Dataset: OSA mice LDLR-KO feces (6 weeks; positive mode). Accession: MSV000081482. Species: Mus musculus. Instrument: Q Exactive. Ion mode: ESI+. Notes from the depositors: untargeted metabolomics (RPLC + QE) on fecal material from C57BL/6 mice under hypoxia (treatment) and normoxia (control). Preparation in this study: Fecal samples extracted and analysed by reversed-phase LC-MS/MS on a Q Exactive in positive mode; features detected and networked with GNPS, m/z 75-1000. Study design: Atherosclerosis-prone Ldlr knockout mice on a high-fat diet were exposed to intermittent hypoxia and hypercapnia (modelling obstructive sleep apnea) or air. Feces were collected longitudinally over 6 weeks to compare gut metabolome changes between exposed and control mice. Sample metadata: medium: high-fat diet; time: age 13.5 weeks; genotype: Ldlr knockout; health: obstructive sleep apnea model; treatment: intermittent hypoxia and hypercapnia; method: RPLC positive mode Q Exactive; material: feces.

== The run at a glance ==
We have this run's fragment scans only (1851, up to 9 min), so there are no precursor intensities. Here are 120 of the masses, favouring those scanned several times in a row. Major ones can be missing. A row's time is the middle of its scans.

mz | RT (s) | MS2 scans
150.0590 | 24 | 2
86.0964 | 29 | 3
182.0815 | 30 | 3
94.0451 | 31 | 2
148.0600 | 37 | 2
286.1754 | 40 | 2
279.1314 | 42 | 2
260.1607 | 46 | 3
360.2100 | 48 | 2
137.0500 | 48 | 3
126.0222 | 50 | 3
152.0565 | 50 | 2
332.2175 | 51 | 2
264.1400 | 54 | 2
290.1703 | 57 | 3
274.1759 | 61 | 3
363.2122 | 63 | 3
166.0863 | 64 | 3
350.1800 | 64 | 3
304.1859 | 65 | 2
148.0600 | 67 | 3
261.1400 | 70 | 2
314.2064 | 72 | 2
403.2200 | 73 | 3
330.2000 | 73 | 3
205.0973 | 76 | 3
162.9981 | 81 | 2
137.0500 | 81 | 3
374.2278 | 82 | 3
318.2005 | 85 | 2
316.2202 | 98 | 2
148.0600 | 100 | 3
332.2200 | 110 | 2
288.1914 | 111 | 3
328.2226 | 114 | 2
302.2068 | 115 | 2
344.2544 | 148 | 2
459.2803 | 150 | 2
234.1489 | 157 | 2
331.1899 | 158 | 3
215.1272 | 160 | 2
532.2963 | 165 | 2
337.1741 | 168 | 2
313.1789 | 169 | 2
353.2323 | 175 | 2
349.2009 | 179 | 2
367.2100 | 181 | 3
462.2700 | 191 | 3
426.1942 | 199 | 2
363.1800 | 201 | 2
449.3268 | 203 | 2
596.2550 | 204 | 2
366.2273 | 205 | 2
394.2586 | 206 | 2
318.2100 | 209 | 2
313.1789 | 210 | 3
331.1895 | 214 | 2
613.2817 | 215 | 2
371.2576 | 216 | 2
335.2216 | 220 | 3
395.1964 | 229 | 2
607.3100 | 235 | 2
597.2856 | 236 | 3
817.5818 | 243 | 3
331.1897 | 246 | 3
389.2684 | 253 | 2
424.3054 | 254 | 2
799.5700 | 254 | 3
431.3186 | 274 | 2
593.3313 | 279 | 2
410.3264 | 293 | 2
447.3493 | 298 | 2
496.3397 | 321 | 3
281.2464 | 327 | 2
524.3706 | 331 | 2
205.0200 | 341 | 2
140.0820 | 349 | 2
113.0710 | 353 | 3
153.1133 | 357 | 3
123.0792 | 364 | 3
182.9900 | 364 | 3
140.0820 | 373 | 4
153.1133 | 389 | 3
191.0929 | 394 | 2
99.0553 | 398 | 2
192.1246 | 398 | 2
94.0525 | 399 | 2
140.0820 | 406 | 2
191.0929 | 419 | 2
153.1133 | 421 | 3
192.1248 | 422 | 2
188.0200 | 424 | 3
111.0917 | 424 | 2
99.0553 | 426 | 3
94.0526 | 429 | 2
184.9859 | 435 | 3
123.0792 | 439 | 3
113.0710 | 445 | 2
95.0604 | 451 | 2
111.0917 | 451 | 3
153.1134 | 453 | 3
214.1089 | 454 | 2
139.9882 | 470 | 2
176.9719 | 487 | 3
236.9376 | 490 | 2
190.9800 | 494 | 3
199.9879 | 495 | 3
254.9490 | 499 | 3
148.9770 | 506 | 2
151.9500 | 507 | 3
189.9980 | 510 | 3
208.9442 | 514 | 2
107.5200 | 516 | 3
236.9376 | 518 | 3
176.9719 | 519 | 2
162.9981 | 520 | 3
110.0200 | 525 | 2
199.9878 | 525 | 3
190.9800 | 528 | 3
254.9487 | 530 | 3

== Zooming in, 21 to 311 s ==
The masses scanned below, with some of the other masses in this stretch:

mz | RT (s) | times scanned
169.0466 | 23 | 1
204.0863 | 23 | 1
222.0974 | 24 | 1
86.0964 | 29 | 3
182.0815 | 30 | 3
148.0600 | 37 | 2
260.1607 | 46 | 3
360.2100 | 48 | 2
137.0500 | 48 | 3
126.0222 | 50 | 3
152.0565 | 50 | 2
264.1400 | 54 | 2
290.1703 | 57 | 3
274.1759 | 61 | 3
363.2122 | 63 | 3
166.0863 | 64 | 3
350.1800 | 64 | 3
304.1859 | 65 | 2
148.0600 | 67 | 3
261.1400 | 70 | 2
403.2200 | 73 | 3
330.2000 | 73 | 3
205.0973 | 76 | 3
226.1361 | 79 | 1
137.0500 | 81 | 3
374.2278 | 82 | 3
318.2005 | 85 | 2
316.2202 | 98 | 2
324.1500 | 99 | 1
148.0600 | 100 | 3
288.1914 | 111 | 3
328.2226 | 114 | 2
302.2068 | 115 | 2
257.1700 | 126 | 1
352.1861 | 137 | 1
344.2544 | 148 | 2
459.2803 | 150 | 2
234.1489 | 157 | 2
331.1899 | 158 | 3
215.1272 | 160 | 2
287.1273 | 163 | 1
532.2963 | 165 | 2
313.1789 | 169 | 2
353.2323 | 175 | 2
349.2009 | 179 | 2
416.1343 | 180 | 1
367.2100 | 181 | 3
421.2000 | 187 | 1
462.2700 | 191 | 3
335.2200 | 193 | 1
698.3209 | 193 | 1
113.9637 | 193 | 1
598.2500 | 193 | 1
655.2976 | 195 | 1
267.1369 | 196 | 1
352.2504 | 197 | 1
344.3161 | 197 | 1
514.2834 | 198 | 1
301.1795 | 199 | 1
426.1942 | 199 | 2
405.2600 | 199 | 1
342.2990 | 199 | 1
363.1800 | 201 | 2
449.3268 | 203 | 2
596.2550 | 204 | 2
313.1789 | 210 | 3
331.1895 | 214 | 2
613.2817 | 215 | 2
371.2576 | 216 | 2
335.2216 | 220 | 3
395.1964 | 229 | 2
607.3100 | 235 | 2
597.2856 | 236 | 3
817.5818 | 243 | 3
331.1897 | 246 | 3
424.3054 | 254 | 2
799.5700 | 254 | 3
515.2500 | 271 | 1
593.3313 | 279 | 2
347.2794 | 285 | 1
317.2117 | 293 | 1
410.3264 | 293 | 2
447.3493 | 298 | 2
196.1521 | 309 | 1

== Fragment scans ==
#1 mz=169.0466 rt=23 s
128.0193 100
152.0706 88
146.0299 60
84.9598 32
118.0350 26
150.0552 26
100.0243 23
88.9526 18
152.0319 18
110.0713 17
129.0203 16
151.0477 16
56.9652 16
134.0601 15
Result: Formula: undetermined. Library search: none.

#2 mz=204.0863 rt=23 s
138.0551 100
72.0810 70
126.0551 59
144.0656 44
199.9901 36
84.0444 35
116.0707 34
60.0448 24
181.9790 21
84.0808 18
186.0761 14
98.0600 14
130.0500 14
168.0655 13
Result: [M+H-H2O]+ of C8H15NO6; probably N-acetylglucosamine, CC(=O)NC1C(O)OC(CO)C(O)C1O or a near isomer. Confidence 0.73.
Structure candidates for C8H15NO6 [M+H-H2O]+, most likely first:
N-acetylglucosamine, CC(=O)NC1C(O)OC(CO)C(O)C1O (42%)
N-Acetyl-D-Mannosamine, CC(=O)NC(C=O)C(O)C(O)C(O)CO (5%)
CC(=O)NC1C(O)C(O)OC(CO)C1O (4%)
something else (49%)
Annotated peaks:
60.0448 C2H6NO+
72.0810 C4H10N+
84.0444 C4H6NO+
84.0808 C5H10N+
98.0600 C5H8NO+
116.0707 C5H10NO2+ (loss of C3H4O3)
126.0551 C6H8NO2+ (loss of C2H6O3)
130.0500 C5H8NO3+ (loss of C3H6O2)
138.0551 C7H8NO2+
144.0656 C6H10NO3+ (loss of C2H4O2)
168.0655 C8H10NO3+ (loss of 2 H2O)
186.0761 C8H12NO4+ (loss of H2O)

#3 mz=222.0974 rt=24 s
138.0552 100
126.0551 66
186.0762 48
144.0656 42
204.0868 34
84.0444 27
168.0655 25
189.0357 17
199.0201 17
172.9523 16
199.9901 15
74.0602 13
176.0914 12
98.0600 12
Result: Elutes with scan 2, and together they fit one molecule, C8H15NO6, as [M+H-H2O]+ there and [M+H]+ here. [M+H]+ of C8H15NO6; probably N-acetylglucosamine, CC(=O)NC1C(O)OC(CO)C(O)C1O or a near isomer. Confidence 0.71.
Annotated peaks:
74.0602 C3H8NO+
84.0444 C4H6NO+
98.0600 C5H8NO+
126.0551 C6H8NO2+
138.0552 C7H8NO2+
144.0656 C6H10NO3+ (loss of C2H6O3)
168.0655 C8H10NO3+ (loss of 3 H2O)
176.0914 C7H14NO4+ (loss of CH2O2)
186.0762 C8H12NO4+ (loss of 2 H2O)
204.0868 C8H14NO5+ (loss of H2O)

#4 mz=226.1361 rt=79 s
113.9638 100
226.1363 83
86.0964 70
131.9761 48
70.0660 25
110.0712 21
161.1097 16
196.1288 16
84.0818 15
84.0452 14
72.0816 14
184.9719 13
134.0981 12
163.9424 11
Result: Low-mass fragments fit 86.0964 C5H12N+, 84.0818 C5H10N+, 72.0816 C4H10N+, 70.0660 C4H8N+. Commonly read as 86.0964 (leucine or isoleucine immonium), 70.0660 (proline immonium), though other structures fit. Formula: undetermined. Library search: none.

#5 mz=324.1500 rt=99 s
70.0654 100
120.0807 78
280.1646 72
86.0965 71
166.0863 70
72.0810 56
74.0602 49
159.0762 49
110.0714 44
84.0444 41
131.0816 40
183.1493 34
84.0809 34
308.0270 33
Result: Low-mass fragments fit 159.0762 C6H11N2O3+, 120.0807 C8H10N+, 86.0965 C5H12N+, 84.0809 C5H10N+, 84.0444 C4H6NO+, 74.0602 C3H8NO+, 72.0810 C4H10N+, 70.0654 C4H8N+. Commonly read as 120.0807 (phenylalanine immonium), 86.0965 (leucine or isoleucine immonium), 84.0809 (lysine or pipecolate immonium), though other structures fit. Formula: undetermined. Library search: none.

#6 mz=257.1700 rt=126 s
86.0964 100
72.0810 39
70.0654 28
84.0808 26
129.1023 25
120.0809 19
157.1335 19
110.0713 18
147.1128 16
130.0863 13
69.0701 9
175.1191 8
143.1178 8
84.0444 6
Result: Low-mass fragments fit 86.0964 C5H12N+, 84.0808 C5H10N+, 84.0444 C4H6NO+, 72.0810 C4H10N+, 70.0654 C4H8N+, 69.0701 C5H9+. Commonly read as 86.0964 (leucine or isoleucine immonium), 84.0808 (lysine or pipecolate immonium), 70.0654 (proline immonium), though other structures fit. Formula: undetermined. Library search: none.

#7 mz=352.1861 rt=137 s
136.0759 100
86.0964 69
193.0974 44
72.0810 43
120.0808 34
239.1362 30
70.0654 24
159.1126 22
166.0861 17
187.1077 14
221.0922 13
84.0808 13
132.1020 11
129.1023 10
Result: Tentatively Gly-Tyr-Ile, CCC(C)C(NC(=O)C(Cc1ccc(O)cc1)NC(=O)CN)C(=O)O or a related isomer (C17H25N3O5, [M+H]+). Confidence 0.52.
Structure candidates for C17H25N3O5 [M+H]+, most likely first:
Gly-Tyr-Ile, CCC(C)C(NC(=O)C(Cc1ccc(O)cc1)NC(=O)CN)C(=O)O (8%)
Gly-Tyr-Leu, CC(C)CC(NC(=O)C(Cc1ccc(O)cc1)NC(=O)CN)C(=O)O (5%)
Gly-Leu-Tyr, CC(C)CC(NC(=O)CN)C(=O)NC(Cc1ccc(O)cc1)C(=O)O (4%)
something else (83%)
Annotated peaks:
70.0654 C4H8N+
72.0810 C4H10N+
84.0808 C5H10N+
86.0964 C5H12N+
120.0808 C8H10N+
129.1023 C6H13N2O+
132.1020 C6H14NO2+
136.0759 C8H10NO+
159.1126 C7H15N2O2+
166.0861 C9H12NO2+
187.1077 C8H15N2O3+
193.0974 C10H13N2O2+
221.0922 C11H13N2O3+

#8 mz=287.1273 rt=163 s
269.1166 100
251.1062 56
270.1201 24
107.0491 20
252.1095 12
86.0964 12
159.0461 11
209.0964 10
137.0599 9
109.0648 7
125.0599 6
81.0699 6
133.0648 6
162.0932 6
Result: Losses from the precursor: H2O to 269.1166, 2 H2O to 251.1062. Low-mass fragments fit 86.0964 C5H12N+, 81.0699 C6H9+. Formula: undetermined. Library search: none.

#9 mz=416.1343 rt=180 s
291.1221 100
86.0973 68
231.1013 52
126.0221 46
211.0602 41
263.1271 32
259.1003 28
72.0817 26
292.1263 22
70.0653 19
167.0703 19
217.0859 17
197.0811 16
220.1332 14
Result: C18H26NO8S+; most likely C18H25NO8S as [M+H]+. No structure assigned. Confidence 0.76.
Structure candidates for C18H25NO8S [M+H]+, most likely first:
COC1=C(OC)C(=O)C(CC=C(C)CCC(=O)NCCS(=O)(=O)O)=C(C)C1=O (in silico) (21%)
something else (79%)
Annotated peaks:
70.0653 C4H8N+
72.0817 C4H10N+
86.0973 C5H12N+
126.0221 C2H8NO3S+
167.0703 C9H11O3+
197.0811 C10H13O4+
211.0602 C10H11O5+
217.0859 C13H13O3+
220.1332 C13H18NO2+
231.1013 C14H15O3+
259.1003 C12H19O4S+
263.1271 C15H19O4+
291.1221 C16H19O5+

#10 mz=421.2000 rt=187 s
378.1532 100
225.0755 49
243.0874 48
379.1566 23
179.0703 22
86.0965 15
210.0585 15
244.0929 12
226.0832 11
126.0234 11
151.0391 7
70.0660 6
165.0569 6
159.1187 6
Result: Low-mass fragments fit 86.0965 C5H12N+, 70.0660 C4H8N+. Commonly read as 86.0965 (leucine or isoleucine immonium), though other structures fit. Formula: undetermined. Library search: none.

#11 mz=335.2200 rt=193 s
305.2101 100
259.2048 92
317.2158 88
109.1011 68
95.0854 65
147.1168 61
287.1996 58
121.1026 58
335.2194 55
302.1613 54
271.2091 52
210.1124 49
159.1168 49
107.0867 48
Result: C20H31O4+; most likely C20H30O4 as [M+H]+. No structure assigned. Confidence 0.78.
Annotated peaks:
95.0854 C7H11+
109.1011 C8H13+
147.1168 C11H15+
159.1168 C12H15+
259.2048 C18H27O+ (loss of C2H4O3)
287.1996 C19H27O2+ (loss of CH4O2)
305.2101 C19H29O3+ (loss of CH2O)
335.2194 C20H31O4+ (precursor)

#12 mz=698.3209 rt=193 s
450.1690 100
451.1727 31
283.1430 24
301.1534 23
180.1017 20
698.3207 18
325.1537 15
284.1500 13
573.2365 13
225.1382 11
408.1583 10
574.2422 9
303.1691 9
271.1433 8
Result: C35H48N5O8S+; most likely C35H47N5O8S as [M+H]+. No structure assigned. Confidence 0.85.
Annotated peaks:
180.1017 C10H14NO2+
303.1691 C17H23N2O3+
573.2365 C28H37N4O7S+
574.2422 C33H36NO8+
698.3207 C35H48N5O8S+ (precursor)

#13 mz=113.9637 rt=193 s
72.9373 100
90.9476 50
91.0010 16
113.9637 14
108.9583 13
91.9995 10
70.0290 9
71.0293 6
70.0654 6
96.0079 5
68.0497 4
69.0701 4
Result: Probably not a sample metabolite as such: iron adduct ion, FeC2H4NO+. Confidence 0.97.

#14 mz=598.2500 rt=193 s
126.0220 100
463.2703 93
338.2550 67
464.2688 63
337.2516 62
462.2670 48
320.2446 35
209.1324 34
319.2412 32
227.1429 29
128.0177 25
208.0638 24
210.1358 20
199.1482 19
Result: Formula: undetermined. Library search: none.

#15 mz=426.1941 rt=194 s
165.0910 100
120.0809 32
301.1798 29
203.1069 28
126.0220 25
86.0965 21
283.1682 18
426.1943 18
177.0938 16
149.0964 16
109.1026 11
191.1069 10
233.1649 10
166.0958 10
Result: Best ion formula, uncertain: C21H32NO6S+. Confidence 0.72.
Annotated peaks:
86.0965 C5H12N+
120.0809 C8H10N+
126.0220 C2H8NO3S+
149.0964 C10H13O+
165.0910 C10H13O2+
177.0938 C8H17O2S+
191.1069 C12H15O2+
203.1069 C13H15O2+
283.1682 C19H23O2+
301.1798 C19H25O3+
426.1943 C21H32NO6S+ (precursor)

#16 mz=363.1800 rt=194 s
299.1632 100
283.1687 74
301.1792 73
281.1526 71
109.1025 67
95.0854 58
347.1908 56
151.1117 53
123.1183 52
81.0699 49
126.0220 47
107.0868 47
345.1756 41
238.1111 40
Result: Losses from the precursor: CH2O2 + H2O to 299.1632. Low-mass fragments fit 95.0854 C7H11+, 81.0699 C6H9+. Formula: undetermined. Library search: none.

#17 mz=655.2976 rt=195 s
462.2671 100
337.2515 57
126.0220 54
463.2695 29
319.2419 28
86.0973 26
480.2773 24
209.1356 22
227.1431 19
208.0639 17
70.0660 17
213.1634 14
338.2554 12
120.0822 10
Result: Low-mass fragments fit 86.0973 C5H12N+, 70.0660 C4H8N+. Commonly read as 86.0973 (leucine or isoleucine immonium), 70.0660 (proline immonium), though other structures fit. Formula: undetermined. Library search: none.

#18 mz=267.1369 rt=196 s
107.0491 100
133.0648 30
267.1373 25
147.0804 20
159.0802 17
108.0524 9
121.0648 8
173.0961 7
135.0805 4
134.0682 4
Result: C18H19O2+; most likely C18H18O2 as [M+H]+. No structure assigned. Confidence 0.78.
Structure candidates for C18H18O2 [M+H]+, most likely first:
4b,5,6,10b,11,12-hexahydrochrysene-2,8-diol, Oc1ccc2c(c1)CCC1c3ccc(O)cc3CCC21 (8%)
Oc1ccc2c(c1)CCC1(C2)Cc2ccc(O)cc2C1 (5%)
Oc1ccc2c(c1)CC1(CC2)Cc2ccc(O)cc2C1 (4%)
something else (83%)
Annotated peaks:
107.0491 C7H7O+
121.0648 C8H9O+
133.0648 C9H9O+
147.0804 C10H11O+
159.0802 C11H11O+
173.0961 C12H13O+ (loss of C6H6O)
267.1373 C18H19O2+ (precursor)

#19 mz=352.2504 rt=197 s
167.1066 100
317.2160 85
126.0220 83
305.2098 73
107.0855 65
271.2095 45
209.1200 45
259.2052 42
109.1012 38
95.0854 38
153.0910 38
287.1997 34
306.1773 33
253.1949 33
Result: Composition C20H34NO4+; not identified further. A better scan would help confirm this. Confidence 0.91.
Annotated peaks:
95.0854 C7H11+
107.0855 C8H11+
109.1012 C8H13+
153.0910 C9H13O2+
167.1066 C10H15O2+
253.1949 C19H25+
259.2052 C18H27O+ (loss of C2H7NO3)
287.1997 C19H27O2+
305.2098 C19H29O3+ (loss of CH5NO)

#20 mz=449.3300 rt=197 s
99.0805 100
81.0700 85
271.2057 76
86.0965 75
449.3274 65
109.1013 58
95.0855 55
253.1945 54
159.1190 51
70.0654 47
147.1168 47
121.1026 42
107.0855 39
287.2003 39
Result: Low-mass fragments fit 147.1168 C11H15+, 109.1013 C8H13+, 107.0855 C8H11+, 95.0855 C7H11+, 86.0965 C5H12N+, 81.0700 C6H9+, 70.0654 C4H8N+. Commonly read as 86.0965 (leucine or isoleucine immonium), 70.0654 (proline immonium), though other structures fit. Formula: undetermined. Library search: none.

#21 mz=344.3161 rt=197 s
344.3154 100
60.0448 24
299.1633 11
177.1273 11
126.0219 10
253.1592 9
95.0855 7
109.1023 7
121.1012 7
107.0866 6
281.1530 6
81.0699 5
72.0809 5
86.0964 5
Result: Best ion formula, uncertain: C20H42NO3+. Confidence 0.70.
Annotated peaks:
60.0448 C2H6NO+
72.0809 C4H10N+
81.0699 C6H9+
86.0964 C5H12N+
95.0855 C7H11+
107.0866 C8H11+
121.1012 C9H13+
177.1273 C12H17O+
344.3154 C20H42NO3+ (precursor)

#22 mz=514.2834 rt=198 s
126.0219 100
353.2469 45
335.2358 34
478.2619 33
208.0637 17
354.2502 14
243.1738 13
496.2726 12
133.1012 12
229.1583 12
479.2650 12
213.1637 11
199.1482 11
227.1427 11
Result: Tentatively 7-oxo-taurodeoxycholate, CC(CCC(=O)NCCS(=O)(=O)O)C1CCC2C3C(=O)CC4CC(O)CCC4(C)C3CC(O)C12C (C26H43NO7S, [M+H]+). Confidence 0.51.
Structure candidates for C26H43NO7S [M+H]+, most likely first:
7-oxo-taurodeoxycholate, CC(CCC(=O)NCCS(=O)(=O)O)C1CCC2C3C(=O)CC4CC(O)CCC4(C)C3CC(O)C12C (51%)
something else (49%)
Annotated peaks:
126.0219 C2H8NO3S+
133.1012 C10H13+
199.1482 C15H19+
208.0637 C7H14NO4S+
213.1637 C16H21+
227.1427 C16H19O+
229.1583 C16H21O+
243.1738 C17H23O+
335.2358 C24H31O+
353.2469 C24H33O2+
478.2619 C26H40NO5S+ (loss of 2 H2O)
496.2726 C26H42NO6S+ (loss of H2O)

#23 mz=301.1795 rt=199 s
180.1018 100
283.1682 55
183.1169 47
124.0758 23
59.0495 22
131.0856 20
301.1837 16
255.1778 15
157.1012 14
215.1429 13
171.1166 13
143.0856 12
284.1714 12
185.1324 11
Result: Composition C19H25O3+; not identified further. Confidence 0.97.
Annotated peaks:
59.0495 C3H7O+
131.0856 C10H11+
143.0856 C11H11+
157.1012 C12H13+
171.1166 C13H15+
183.1169 C14H15+
185.1324 C14H17+
215.1429 C15H19O+ (loss of C4H6O2)
283.1682 C19H23O2+ (loss of H2O)

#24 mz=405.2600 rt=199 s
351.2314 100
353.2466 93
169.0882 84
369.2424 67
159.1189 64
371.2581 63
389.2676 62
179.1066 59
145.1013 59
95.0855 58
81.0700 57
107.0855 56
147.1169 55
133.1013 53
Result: C24H37O5+; most likely C24H36O5 as [M+H]+. No structure assigned. A better scan would help confirm this. Confidence 0.71.
Structure candidates for C24H36O5 [M+H]+, most likely first:
7beta-hydroxy-3,12-dioxo-5beta-cholan-24-oate, CC(CCC(=O)O)C1CCC2C3C(O)CC4CC(=O)CCC4(C)C3CC(=O)C12C (9%)
3alpha,12alpha-Dihydroxy-6-oxo-5beta-chol-7-en-24-oic Acid, CC(CCC(=O)O)C1CCC2C3=CC(=O)C4CC(O)CCC4(C)C3CC(O)C21C (3%)
something else (88%)
Annotated peaks:
81.0700 C6H9+
95.0855 C7H11+
107.0855 C8H11+
133.1013 C10H13+
145.1013 C11H13+
147.1169 C11H15+
179.1066 C11H15O2+
351.2314 C24H31O2+ (loss of 3 H2O)
369.2424 C24H33O3+ (loss of 2 H2O)

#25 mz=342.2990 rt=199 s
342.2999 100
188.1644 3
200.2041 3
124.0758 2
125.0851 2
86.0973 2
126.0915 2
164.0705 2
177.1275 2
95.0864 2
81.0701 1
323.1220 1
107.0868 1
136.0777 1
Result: Best ion formula, uncertain: C20H40NO3+. Confidence 0.78.
Annotated peaks:
81.0701 C6H9+
86.0973 C5H12N+
95.0864 C7H11+
124.0758 C7H10NO+
126.0915 C7H12NO+
177.1275 C12H17O+
188.1644 C10H22NO2+
342.2999 C20H40NO3+ (precursor)

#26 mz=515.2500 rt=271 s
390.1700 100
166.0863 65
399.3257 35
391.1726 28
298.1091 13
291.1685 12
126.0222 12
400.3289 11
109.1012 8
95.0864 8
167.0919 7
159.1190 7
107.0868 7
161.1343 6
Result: Low-mass fragments fit 109.1012 C8H13+, 95.0864 C7H11+. Formula: undetermined. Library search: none.

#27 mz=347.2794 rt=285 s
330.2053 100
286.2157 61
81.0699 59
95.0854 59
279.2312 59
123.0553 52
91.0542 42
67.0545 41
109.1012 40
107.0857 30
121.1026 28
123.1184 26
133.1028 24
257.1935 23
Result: C19H39O5+; most likely C19H38O5 as [M+H]+. No structure assigned. Confidence 0.92.
Annotated peaks:
67.0545 C5H7+
81.0699 C6H9+
91.0542 C7H7+
95.0854 C7H11+
107.0857 C8H11+
109.1012 C8H13+
279.2312 C18H31O2+

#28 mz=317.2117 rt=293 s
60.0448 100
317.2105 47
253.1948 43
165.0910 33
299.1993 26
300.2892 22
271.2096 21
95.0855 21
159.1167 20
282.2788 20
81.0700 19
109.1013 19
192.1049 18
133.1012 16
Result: C20H29O3+; most likely C20H28O3 as [M+H]+. No structure assigned. Confidence 0.80.
Structure candidates for C20H28O3 [M+H]+, most likely first:
CC(C)(O)c1ccc2c(c1)CCC1C(C)(C(=O)O)CCCC21C (19%)
CC(C)c1ccc2c(c1)C(O)CC1C(C)(C(=O)O)CCCC21C (13%)
hydroxyretinoate, CC(C=CC1=C(C)C(O)CCC1(C)C)=CC=CC(C)=CC(=O)O (8%)
12-hydroxy-kaura-9(11),16-dien-18-oic acid, C=C1CC23CCC4C(C)(C(=O)O)CCCC4(C)C2=CC(O)C1C3 (8%)
CC1(C(=O)O)CCCC2(C)C3=CCC4CC3(C=C4CO)CCC12 (4%)
something else (48%)
Annotated peaks:
81.0700 C6H9+
95.0855 C7H11+
109.1013 C8H13+
133.1012 C10H13+
159.1167 C12H15+
165.0910 C10H13O2+
253.1948 C19H25+ (loss of CH2O2 + H2O)
299.1993 C20H27O2+ (loss of H2O)
317.2105 C20H29O3+ (precursor)

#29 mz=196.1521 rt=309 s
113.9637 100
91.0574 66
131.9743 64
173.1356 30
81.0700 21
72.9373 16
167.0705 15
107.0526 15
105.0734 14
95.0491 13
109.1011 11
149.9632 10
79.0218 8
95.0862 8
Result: Formula: undetermined. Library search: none.

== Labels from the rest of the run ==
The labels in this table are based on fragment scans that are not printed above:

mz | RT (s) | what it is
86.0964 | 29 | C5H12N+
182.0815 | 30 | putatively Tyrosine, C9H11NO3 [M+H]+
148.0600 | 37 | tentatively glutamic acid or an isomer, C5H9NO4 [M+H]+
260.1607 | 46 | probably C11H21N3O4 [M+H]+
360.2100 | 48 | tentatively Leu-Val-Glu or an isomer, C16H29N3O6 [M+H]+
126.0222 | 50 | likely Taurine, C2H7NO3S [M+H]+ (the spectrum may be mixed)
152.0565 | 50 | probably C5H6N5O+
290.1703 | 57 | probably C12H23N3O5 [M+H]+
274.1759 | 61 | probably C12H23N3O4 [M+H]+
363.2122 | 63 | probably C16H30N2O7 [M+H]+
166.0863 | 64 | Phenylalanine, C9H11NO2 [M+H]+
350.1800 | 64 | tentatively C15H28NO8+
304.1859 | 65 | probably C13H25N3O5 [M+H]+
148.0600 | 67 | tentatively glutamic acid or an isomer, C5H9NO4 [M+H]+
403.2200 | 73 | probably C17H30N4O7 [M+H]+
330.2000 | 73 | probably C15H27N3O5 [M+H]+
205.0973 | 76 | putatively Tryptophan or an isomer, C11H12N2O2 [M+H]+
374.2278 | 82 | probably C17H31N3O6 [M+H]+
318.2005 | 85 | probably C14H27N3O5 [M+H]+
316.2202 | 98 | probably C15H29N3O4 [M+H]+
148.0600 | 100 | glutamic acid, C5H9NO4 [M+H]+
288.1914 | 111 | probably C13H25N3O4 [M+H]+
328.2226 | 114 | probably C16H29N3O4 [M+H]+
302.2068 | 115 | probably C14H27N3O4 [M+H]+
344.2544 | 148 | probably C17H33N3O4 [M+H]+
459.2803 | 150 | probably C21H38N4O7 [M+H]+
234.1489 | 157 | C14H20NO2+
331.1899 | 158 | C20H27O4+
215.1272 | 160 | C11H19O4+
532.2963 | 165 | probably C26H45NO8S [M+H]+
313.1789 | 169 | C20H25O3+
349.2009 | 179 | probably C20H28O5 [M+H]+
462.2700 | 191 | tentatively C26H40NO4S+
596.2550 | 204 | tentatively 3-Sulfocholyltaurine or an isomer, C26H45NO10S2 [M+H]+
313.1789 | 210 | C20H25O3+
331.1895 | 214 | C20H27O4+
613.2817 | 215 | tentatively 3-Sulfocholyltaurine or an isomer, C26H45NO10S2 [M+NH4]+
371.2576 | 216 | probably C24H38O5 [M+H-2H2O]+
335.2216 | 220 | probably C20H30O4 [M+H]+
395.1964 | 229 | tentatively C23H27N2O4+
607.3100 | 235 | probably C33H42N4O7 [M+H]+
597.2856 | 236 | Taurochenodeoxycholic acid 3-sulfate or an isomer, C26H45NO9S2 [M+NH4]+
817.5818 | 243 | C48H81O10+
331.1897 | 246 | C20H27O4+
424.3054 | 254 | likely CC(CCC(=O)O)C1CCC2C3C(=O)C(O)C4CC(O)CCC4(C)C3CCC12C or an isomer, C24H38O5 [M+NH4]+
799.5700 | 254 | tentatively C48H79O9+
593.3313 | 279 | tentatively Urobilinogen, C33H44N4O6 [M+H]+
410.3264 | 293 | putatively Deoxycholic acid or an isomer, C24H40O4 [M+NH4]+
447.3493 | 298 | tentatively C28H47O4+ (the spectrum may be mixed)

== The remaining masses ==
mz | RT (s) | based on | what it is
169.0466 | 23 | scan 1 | unknown
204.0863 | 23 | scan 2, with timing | probably [M+H-H2O]+ of the molecule that gives 222.0974 (likely N-acetylglucosamine or an isomer)
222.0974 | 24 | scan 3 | likely N-acetylglucosamine or an isomer, C8H15NO6 [M+H]+
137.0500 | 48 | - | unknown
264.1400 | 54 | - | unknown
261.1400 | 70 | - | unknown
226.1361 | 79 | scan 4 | unknown
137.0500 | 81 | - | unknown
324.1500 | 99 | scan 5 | unknown
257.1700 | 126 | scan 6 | unknown
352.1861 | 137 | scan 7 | tentatively Gly-Tyr-Ile or an isomer, C17H25N3O5 [M+H]+
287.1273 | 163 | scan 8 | unknown
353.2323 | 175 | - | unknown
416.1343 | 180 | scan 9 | probably C18H25NO8S [M+H]+
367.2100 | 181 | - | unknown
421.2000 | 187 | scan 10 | unknown
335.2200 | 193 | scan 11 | probably C20H30O4 [M+H]+
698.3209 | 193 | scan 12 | probably C35H47N5O8S [M+H]+
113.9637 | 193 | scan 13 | probably an iron adduct ion
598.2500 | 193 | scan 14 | unknown
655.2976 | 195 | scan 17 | unknown
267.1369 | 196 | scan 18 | probably C18H18O2 [M+H]+
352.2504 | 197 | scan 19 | probably C20H34NO4+
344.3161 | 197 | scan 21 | tentatively C20H42NO3+
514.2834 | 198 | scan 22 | tentatively 7-oxo-taurodeoxycholate, C26H43NO7S [M+H]+
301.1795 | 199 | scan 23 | C19H25O3+
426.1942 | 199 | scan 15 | tentatively C21H32NO6S+
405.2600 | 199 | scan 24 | probably C24H36O5 [M+H]+
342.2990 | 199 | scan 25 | tentatively C20H40NO3+
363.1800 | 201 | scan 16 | unknown
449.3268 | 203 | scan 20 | unknown
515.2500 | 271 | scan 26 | unknown
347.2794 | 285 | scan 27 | probably C19H38O5 [M+H]+
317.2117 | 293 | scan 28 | probably C20H28O3 [M+H]+
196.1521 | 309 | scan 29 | unknown

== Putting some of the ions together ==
- At 24 s, 2 masses probably come from one molecule, likely N-acetylglucosamine or an isomer (C8H15NO6): 222.0974 [M+H]+ and 204.0863 [M+H-H2O]+.